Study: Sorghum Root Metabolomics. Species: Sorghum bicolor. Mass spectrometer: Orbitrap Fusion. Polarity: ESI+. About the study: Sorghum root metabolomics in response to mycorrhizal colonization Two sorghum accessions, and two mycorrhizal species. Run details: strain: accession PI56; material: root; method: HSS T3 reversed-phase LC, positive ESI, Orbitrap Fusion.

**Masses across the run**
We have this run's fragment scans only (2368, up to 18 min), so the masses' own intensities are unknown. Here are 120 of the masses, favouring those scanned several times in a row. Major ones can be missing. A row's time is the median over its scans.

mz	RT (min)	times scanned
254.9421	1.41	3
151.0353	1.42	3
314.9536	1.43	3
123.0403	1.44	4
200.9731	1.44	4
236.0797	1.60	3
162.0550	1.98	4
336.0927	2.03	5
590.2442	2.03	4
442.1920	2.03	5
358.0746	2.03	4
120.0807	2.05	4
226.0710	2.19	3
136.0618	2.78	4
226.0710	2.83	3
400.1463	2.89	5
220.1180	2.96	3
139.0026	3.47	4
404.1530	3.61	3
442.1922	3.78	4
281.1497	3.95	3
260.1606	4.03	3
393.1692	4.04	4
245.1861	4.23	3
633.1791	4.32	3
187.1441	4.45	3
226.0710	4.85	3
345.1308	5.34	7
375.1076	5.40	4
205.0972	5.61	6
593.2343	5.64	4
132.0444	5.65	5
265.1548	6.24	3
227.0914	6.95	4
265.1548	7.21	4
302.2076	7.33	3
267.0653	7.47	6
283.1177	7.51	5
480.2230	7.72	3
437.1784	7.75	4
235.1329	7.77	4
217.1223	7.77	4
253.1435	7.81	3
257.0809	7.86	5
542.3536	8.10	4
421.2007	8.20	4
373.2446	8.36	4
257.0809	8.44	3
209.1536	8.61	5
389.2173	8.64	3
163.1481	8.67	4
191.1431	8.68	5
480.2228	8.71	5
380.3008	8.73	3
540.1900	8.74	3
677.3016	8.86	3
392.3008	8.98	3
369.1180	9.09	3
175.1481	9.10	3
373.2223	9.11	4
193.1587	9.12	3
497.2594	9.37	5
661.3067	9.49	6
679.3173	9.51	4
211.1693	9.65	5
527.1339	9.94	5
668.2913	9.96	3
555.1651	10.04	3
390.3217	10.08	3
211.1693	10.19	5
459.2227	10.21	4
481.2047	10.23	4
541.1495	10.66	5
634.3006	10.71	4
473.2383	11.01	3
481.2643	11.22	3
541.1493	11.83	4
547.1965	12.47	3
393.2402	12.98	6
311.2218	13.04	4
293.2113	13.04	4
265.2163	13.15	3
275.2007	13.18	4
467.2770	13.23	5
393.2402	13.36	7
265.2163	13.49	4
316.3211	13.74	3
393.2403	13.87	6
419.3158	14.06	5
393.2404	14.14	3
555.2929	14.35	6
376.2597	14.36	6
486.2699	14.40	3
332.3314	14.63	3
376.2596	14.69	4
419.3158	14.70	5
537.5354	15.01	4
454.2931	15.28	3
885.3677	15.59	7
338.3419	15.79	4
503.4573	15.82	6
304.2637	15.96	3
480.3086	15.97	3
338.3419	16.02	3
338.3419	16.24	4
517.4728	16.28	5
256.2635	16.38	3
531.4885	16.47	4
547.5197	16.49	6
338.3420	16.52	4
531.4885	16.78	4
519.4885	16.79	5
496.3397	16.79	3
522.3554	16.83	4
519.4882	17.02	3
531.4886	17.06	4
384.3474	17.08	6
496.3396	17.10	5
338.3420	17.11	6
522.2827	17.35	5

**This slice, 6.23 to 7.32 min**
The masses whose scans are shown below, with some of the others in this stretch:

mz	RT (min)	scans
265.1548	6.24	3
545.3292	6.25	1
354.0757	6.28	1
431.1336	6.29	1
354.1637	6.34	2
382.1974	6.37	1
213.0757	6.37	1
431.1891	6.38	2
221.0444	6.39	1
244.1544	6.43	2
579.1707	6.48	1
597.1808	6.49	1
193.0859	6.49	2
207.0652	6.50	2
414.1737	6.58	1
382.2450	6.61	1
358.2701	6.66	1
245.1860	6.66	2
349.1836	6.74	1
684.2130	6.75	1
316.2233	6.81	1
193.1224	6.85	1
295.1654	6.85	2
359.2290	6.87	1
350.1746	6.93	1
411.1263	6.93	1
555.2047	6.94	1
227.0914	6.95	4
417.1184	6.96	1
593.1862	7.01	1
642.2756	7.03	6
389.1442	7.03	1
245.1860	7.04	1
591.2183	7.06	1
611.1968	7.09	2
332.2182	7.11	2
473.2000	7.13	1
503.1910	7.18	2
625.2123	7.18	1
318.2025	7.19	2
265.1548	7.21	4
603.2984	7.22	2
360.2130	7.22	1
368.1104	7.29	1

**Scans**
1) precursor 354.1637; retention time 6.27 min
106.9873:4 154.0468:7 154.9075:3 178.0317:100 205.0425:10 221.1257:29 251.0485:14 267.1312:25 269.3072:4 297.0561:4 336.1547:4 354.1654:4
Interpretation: Tentative composition C14H25N3NaO6+. A better scan would help confirm this. Confidence 0.82.
Peak formulas, by exact mass: 154.0468 C5H9NNaO3+; 178.0317 C3H9NNaO6+; 205.0425 C4H10N2NaO6+; 221.1257 C10H18N2NaO2+; 267.1312 C11H20N2NaO4+ (loss of C3H5NO2); 354.1654 C14H25N3NaO6+ (precursor)

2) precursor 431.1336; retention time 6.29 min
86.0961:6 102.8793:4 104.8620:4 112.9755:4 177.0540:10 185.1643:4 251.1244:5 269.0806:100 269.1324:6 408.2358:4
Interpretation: Ion C22H23O9+, likely [M+H]+ of C22H22O9; structure open. Confidence 0.94.
Peak formulas, by exact mass: 177.0540 C10H9O3+; 269.0806 C16H13O4+

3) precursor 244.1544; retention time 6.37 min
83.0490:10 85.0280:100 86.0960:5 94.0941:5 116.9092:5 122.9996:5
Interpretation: Ion formula C12H22NO4+; adduct and structure open. Confidence 0.98.
Peak formulas, by exact mass: 83.0490 C5H7O+; 85.0280 C4H5O2+; 86.0960 C5H12N+

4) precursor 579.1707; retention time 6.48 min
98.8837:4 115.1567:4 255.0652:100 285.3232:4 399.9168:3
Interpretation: Ion formula C27H31O14+; adduct and structure open. Confidence 0.97.
Peak formulas, by exact mass: 255.0652 C15H11O4+
Chance of each structure for C27H30O14 [M+H]+: O=c1c(-c2ccc(O)cc2)coc2cc(OC3OC(CO)C(OC4OC(CO)C(O)C(O)C4O)C(O)C3O)ccc12 0.35; none of these 0.65

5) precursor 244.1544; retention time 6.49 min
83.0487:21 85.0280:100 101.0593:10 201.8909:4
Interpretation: Ion formula C12H22NO4+; adduct and structure open. Confidence 1.00.
Peak formulas, by exact mass: 83.0487 C5H7O+; 85.0280 C4H5O2+; 101.0593 C5H9O2+

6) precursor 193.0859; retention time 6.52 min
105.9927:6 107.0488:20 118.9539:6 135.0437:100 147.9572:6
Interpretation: Ion C11H13O3+, likely [M+H]+ of C11H12O3; structure open. Confidence 0.90.
Peak formulas, by exact mass: 107.0488 C7H7O+ (loss of C4H6O2); 135.0437 C8H7O2+ (loss of C3H6O)
Chance of each structure for C11H12O3 [M+H]+: Piperonyl acetone, CC(=O)CCc1ccc2c(c1)OCO2 0.26; Helional, CC(C=O)Cc1ccc2c(c1)OCO2 0.05; none of these 0.69

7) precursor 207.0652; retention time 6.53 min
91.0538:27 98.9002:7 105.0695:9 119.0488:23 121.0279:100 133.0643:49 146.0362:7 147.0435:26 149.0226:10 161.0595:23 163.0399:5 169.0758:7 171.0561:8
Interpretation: Ion C11H11O4+, likely [M+H]+ of C11H10O4; structure open. Confidence 0.70.
Peak formulas, by exact mass: 91.0538 C7H7+; 105.0695 C8H9+; 119.0488 C8H7O+ (loss of C3H4O3); 121.0279 C7H5O2+ (loss of C4H6O2); 133.0643 C9H9O+ (loss of C2H2O3); 147.0435 C9H7O2+ (loss of C2H4O2); 149.0226 C8H5O3+ (loss of C3H6O); 161.0595 C10H9O2+ (loss of CH2O2)
Chance of each structure for C11H10O4 [M+H]+: 2-methyl-4-oxo-3H-chromene-2-carboxylic acid, CC1(C(=O)O)CC(=O)c2ccccc2O1 0.07; O=C1CCC(C(=O)c2ccc(O)cc2)O1 (in silico) 0.03; none of these 0.90

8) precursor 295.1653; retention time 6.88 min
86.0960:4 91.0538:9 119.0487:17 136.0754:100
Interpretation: H-Tyr-Leu-OH, CC(C)CC(NC(=O)C(N)Cc1ccc(O)cc1)C(=O)O or a close isomer (C15H22N2O4, [M+H]+). Confidence 0.95. Likely class: Carboxylic acids and derivatives.
Peak formulas, by exact mass: 86.0960 C5H12N+; 91.0538 C7H7+; 119.0487 C8H7O+; 136.0754 C8H10NO+
Chance of each structure for C15H22N2O4 [M+H]+: H-Tyr-Leu-OH, CC(C)CC(NC(=O)C(N)Cc1ccc(O)cc1)C(=O)O 0.33; H-Tyr-Ile-OH, CCC(C)C(NC(=O)C(N)Cc1ccc(O)cc1)C(=O)O 0.09; none of these 0.58

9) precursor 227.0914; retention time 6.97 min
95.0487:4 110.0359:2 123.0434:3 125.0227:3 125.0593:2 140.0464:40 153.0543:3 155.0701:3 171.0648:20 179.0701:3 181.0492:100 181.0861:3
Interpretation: Ion formula C11H15O5+; adduct and structure open. Confidence 1.00. Likely class: Organooxygen compounds.
Peak formulas, by exact mass: 95.0487 C6H7O+; 140.0464 C7H8O3+•; 171.0648 C8H11O4+ (loss of C3H4O); 181.0492 C9H9O4+ (loss of C2H6O)

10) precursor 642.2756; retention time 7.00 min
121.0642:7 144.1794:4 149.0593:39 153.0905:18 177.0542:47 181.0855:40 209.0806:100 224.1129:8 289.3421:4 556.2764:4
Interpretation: Ion C30H44NO14+, likely [M+NH4]+ of C30H40O14; structure open. Confidence 0.90.
Peak formulas, by exact mass: 121.0642 C8H9O+; 149.0593 C9H9O2+; 153.0905 C9H13O2+; 177.0542 C10H9O3+; 181.0855 C10H13O3+; 209.0806 C11H13O4+; 224.1129 C8H18NO6+

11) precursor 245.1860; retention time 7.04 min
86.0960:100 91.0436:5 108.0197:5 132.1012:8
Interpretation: Ion C12H25N2O3+, likely [M+H]+ of C12H24N2O3; structure open. Confidence 0.91. Likely class: Carboxylic acids and derivatives.
Peak formulas, by exact mass: 86.0960 C5H12N+; 132.1012 C6H14NO2+

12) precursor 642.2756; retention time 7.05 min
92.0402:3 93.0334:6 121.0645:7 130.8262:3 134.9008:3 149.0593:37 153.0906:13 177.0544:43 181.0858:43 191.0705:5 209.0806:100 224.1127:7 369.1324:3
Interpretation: Ion C30H44NO14+, likely [M+NH4]+ of C30H40O14; structure open. Confidence 0.90.
Peak formulas, by exact mass: 93.0334 C6H5O+; 121.0645 C8H9O+; 149.0593 C9H9O2+; 153.0906 C9H13O2+; 177.0544 C10H9O3+; 181.0858 C10H13O3+; 191.0705 C11H11O3+; 209.0806 C11H13O4+; 224.1127 C8H18NO6+

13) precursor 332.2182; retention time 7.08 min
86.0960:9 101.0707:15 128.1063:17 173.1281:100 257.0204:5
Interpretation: Ion C15H30N3O5+, likely [M+H]+ of C15H29N3O5; structure open. Confidence 0.73.
Peak formulas, by exact mass: 86.0960 C5H12N+; 101.0707 C4H9N2O+; 128.1063 C7H14NO+; 173.1281 C8H17N2O2+

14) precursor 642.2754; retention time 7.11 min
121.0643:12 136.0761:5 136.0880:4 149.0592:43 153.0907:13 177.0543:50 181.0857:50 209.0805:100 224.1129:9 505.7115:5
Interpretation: Ion C30H44NO14+, likely [M+NH4]+ of C30H40O14; structure open. Confidence 0.90.
Peak formulas, by exact mass: 121.0643 C8H9O+; 149.0592 C9H9O2+; 153.0907 C9H13O2+; 177.0543 C10H9O3+; 181.0857 C10H13O3+; 209.0805 C11H13O4+; 224.1129 C8H18NO6+

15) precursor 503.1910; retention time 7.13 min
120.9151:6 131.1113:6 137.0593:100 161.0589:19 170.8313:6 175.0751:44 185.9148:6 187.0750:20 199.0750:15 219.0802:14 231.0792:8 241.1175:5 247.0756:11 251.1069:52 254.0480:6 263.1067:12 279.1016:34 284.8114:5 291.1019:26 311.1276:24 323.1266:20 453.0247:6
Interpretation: Ion formula C26H31O10+; adduct and structure open. Confidence 1.00.
Peak formulas, by exact mass: 137.0593 C8H9O2+; 161.0589 C10H9O2+; 175.0751 C11H11O2+; 187.0750 C12H11O2+; 199.0750 C13H11O2+; 219.0802 C16H11O+; 231.0792 C17H11O+; 251.1069 C17H15O2+; 263.1067 C18H15O2+; 279.1016 C18H15O3+; 311.1276 C19H19O4+; 323.1266 C20H19O4+

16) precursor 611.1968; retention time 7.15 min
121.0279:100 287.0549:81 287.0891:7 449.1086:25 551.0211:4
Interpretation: Ion formula C28H35O15+; adduct and structure open. Confidence 0.98.
Peak formulas, by exact mass: 121.0279 C7H5O2+; 287.0549 C15H11O6+

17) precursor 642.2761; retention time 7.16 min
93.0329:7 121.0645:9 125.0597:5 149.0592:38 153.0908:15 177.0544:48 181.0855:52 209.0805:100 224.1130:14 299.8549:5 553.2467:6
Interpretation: Ion C30H44NO14+, likely [M+NH4]+ of C30H40O14; structure open. Confidence 0.90.
Peak formulas, by exact mass: 93.0329 C6H5O+; 121.0645 C8H9O+; 125.0597 C7H9O2+; 149.0592 C9H9O2+; 153.0908 C9H13O2+; 177.0544 C10H9O3+; 181.0855 C10H13O3+; 209.0805 C11H13O4+; 224.1130 C8H18NO6+; 553.2467 C24H41O14+ (loss of C6H3N)

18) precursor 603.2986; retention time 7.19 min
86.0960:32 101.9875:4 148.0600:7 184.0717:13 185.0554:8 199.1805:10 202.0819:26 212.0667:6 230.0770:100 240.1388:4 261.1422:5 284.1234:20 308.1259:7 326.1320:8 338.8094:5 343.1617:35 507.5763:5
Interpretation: Ion C25H43N6O11+, likely [M+H]+ of C25H42N6O11; structure open. Confidence 0.99. Likely class: Carboxylic acids and derivatives.
Peak formulas, by exact mass: 86.0960 C5H12N+; 148.0600 C5H10NO4+; 184.0717 C7H10N3O3+; 185.0554 C7H9N2O4+; 199.1805 C11H23N2O+; 202.0819 C7H12N3O4+; 212.0667 C8H10N3O4+; 230.0770 C8H12N3O5+; 284.1234 C12H18N3O5+; 343.1617 C16H25NO7+•

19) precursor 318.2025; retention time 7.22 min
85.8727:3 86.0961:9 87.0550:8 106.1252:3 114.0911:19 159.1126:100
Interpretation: Ion C14H28N3O5+, likely [M+H]+ of C14H27N3O5; structure open. Confidence 0.96. Likely class: Carboxylic acids and derivatives.
Peak formulas, by exact mass: 86.0961 C5H12N+; 87.0550 C3H7N2O+; 114.0911 C6H12NO+; 159.1126 C7H15N2O2+
Chance of each structure for C14H27N3O5 [M+H]+: Ser-Val-Leu, CC(C)CC(NC(=O)C(NC(=O)C(N)CO)C(C)C)C(=O)O 0.14; Ser-Val-Ile, CCC(C)C(NC(=O)C(NC(=O)C(N)CO)C(C)C)C(=O)O 0.12; none of these 0.74

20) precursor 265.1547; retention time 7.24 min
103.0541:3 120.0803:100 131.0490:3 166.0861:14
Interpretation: Ion C14H21N2O3+, likely [M+H]+ of C14H20N2O3; structure open. Confidence 0.89. Likely class: Carboxylic acids and derivatives.
Peak formulas, by exact mass: 120.0803 C8H10N+; 166.0861 C9H12NO2+ (loss of C5H9NO)
Chance of each structure for C14H20N2O3 [M+H]+: 2-(tert-butylcarbamoylamino)-3-phenylpropanoic acid, CC(C)(C)NC(=O)NC(Cc1ccccc1)C(=O)O 0.06; 2-(butylcarbamoylamino)-3-phenylpropanoic acid, CCCCNC(=O)NC(Cc1ccccc1)C(=O)O 0.04; 2-(butan-2-ylcarbamoylamino)-3-phenylpropanoic acid, CCC(C)NC(=O)NC(Cc1ccccc1)C(=O)O 0.04; CC(C)(C)OC(=O)NC(Cc1ccccc1)C(N)=O 0.04; Valylphenylalanine, CC(C)C(N)C(=O)NC(Cc1ccccc1)C(=O)O 0.03; none of these 0.79

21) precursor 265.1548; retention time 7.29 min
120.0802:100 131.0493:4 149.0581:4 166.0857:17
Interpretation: Ion C14H21N2O3+, likely [M+H]+ of C14H20N2O3; structure open. Confidence 0.90. Likely class: Carboxylic acids and derivatives.
Peak formulas, by exact mass: 120.0802 C8H10N+; 131.0493 C9H7O+; 166.0857 C9H12NO2+ (loss of C5H9NO)
Chance of each structure for C14H20N2O3 [M+H]+: 2-(5-aminopentanoylamino)-3-phenylpropanoic acid, NCCCCC(=O)NC(Cc1ccccc1)C(=O)O 0.29; none of these 0.71

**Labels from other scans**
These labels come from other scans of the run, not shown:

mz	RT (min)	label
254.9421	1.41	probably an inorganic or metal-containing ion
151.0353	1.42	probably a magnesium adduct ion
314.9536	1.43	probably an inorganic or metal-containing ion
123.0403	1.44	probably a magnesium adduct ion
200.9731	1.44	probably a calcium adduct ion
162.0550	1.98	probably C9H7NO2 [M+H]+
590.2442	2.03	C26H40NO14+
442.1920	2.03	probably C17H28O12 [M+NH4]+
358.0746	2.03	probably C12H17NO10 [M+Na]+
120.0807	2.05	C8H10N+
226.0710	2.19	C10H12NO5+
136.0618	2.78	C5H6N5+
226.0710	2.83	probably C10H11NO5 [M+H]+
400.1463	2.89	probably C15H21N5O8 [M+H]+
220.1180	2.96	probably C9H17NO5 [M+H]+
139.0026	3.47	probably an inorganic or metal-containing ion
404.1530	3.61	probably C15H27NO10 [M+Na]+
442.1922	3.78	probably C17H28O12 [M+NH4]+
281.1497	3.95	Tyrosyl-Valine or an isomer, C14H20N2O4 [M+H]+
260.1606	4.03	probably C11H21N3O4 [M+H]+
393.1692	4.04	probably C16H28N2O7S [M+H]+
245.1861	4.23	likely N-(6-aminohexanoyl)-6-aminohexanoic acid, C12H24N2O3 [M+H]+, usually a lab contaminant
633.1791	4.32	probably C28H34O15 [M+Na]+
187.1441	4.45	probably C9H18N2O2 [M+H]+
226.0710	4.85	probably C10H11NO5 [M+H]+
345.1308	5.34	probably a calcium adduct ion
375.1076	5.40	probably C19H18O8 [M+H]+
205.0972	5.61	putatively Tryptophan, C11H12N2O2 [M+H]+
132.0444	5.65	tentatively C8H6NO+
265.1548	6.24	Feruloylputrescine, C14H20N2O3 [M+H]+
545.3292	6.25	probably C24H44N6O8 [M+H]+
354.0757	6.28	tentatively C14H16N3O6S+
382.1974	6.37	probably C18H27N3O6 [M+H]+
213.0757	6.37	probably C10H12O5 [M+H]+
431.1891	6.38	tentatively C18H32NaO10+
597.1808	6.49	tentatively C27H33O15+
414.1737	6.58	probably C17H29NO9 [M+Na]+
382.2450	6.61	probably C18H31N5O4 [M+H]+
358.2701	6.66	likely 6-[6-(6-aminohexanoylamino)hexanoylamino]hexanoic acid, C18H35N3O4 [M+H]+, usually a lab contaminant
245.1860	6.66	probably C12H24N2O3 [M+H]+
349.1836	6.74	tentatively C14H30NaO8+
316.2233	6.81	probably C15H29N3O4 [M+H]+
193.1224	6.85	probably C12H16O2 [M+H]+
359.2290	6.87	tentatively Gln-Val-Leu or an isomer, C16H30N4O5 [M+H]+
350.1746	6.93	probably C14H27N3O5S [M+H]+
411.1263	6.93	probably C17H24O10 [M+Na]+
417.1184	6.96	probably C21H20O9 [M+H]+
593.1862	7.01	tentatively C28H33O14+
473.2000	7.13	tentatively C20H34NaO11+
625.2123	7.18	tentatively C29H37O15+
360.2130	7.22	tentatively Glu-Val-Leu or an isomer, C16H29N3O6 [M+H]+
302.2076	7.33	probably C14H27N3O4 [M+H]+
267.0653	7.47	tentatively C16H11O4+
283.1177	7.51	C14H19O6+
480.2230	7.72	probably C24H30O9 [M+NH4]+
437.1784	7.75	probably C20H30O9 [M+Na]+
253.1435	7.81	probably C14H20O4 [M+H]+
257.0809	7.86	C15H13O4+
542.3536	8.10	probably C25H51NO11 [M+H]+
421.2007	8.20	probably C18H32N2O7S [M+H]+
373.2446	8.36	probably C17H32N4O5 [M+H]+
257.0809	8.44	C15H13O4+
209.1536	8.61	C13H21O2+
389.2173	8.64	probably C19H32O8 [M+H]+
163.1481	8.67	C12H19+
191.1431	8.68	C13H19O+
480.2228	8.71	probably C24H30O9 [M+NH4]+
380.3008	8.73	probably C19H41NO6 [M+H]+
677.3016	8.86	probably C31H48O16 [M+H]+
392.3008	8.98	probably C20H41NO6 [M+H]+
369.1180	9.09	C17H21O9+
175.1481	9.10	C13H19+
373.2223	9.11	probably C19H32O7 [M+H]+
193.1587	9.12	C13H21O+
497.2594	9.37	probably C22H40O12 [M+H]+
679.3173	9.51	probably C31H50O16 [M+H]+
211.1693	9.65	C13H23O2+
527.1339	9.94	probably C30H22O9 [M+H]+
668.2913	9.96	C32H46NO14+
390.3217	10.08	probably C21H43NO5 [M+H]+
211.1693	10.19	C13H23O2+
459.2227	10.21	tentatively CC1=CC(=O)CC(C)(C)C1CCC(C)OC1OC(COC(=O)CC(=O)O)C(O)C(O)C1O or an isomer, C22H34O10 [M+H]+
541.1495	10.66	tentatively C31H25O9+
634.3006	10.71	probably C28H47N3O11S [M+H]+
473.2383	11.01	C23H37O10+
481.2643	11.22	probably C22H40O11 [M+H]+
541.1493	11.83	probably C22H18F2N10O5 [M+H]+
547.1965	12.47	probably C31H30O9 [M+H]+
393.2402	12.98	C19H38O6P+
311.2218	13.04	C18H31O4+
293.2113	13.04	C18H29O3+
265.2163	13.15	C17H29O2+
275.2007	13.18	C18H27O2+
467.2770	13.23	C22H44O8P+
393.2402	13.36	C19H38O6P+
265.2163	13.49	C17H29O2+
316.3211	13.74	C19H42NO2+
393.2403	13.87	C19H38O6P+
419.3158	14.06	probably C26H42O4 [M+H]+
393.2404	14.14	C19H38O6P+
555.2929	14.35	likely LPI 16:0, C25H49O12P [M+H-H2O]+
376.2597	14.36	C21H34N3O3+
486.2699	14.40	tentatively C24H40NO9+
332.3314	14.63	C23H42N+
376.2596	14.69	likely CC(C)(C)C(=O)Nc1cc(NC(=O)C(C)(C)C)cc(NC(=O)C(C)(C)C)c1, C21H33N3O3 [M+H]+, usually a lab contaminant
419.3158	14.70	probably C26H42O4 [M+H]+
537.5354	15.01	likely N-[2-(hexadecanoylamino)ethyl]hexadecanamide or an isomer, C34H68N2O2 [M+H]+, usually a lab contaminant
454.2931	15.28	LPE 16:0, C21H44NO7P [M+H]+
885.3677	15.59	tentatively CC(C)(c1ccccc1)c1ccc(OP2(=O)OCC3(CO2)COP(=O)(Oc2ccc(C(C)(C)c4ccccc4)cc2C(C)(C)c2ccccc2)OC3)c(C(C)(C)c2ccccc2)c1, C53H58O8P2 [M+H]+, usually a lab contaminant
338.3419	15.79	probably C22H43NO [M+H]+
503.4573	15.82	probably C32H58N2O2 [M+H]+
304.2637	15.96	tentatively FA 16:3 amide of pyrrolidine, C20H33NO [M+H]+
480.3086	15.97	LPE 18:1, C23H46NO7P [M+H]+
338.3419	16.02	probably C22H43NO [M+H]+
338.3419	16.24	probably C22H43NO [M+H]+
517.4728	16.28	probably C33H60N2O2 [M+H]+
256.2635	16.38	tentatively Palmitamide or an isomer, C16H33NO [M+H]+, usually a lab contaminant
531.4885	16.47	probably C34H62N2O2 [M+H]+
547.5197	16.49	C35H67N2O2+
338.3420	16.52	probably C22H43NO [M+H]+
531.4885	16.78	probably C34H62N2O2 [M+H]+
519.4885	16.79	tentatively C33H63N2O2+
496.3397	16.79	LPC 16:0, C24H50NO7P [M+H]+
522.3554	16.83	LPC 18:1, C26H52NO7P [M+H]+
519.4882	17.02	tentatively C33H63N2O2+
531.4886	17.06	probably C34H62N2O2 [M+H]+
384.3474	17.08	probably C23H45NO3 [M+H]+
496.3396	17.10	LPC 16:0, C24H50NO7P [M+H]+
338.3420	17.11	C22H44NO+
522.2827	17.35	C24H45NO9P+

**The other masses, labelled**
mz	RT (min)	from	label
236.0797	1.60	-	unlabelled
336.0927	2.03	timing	probably [M+H]+ of the molecule that gives 358.0746 (C12H17NO10)
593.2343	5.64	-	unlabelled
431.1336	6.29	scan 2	probably C22H22O9 [M+H]+
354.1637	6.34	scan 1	tentatively C14H25N3NaO6+
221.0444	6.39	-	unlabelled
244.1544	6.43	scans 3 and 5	C12H22NO4+
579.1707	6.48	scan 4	C27H31O14+
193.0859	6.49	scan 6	probably C11H12O3 [M+H]+
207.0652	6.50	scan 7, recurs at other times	probably C11H10O4 [M+H]+ (perhaps background, or a peak's tail)
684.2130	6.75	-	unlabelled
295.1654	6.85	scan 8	H-Tyr-Leu-OH or an isomer, C15H22N2O4 [M+H]+
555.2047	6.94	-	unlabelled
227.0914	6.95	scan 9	C11H15O5+
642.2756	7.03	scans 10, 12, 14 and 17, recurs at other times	probably C30H40O14 [M+NH4]+ (perhaps background, or a peak's tail)
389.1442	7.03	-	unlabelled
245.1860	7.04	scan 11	probably C12H24N2O3 [M+H]+
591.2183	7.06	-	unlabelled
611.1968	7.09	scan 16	C28H35O15+
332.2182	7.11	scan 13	probably C15H29N3O5 [M+H]+
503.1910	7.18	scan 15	C26H31O10+
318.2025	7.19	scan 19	probably C14H27N3O5 [M+H]+
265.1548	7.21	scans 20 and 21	probably C14H20N2O3 [M+H]+
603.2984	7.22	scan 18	probably C25H42N6O11 [M+H]+
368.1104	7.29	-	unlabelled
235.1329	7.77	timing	probably [M+H-H2O]+ of the molecule that gives 253.1435 (C14H20O4)
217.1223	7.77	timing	probably [M+H-2H2O]+ of the molecule that gives 253.1435 (C14H20O4)
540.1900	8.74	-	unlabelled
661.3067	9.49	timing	probably [M+H-H2O]+ of the molecule that gives 679.3173 (C31H50O16)
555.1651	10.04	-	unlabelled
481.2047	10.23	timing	probably [M+Na]+ of the molecule that gives 459.2227 (C22H34O10)

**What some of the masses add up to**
- At 2.03 min, 2 masses probably come from one molecule, C12H17NO10: 358.0746 [M+Na]+ and 336.0927 [M+H]+.
- At 7.81 min, 3 masses probably come from one molecule, C14H20O4: 253.1435 [M+H]+, 235.1329 [M+H-H2O]+ and 217.1223 [M+H-2H2O]+.
- At 9.51 min, 2 masses probably come from one molecule, C31H50O16: 679.3173 [M+H]+ and 661.3067 [M+H-H2O]+.
- At 10.21 min, 2 masses probably come from one molecule, tentatively CC1=CC(=O)CC(C)(C)C1CCC(C)OC1OC(COC(=O)CC(=O)O)C(O)C(O)C1O or an isomer (C22H34O10): 459.2227 [M+H]+ and 481.2047 [M+Na]+.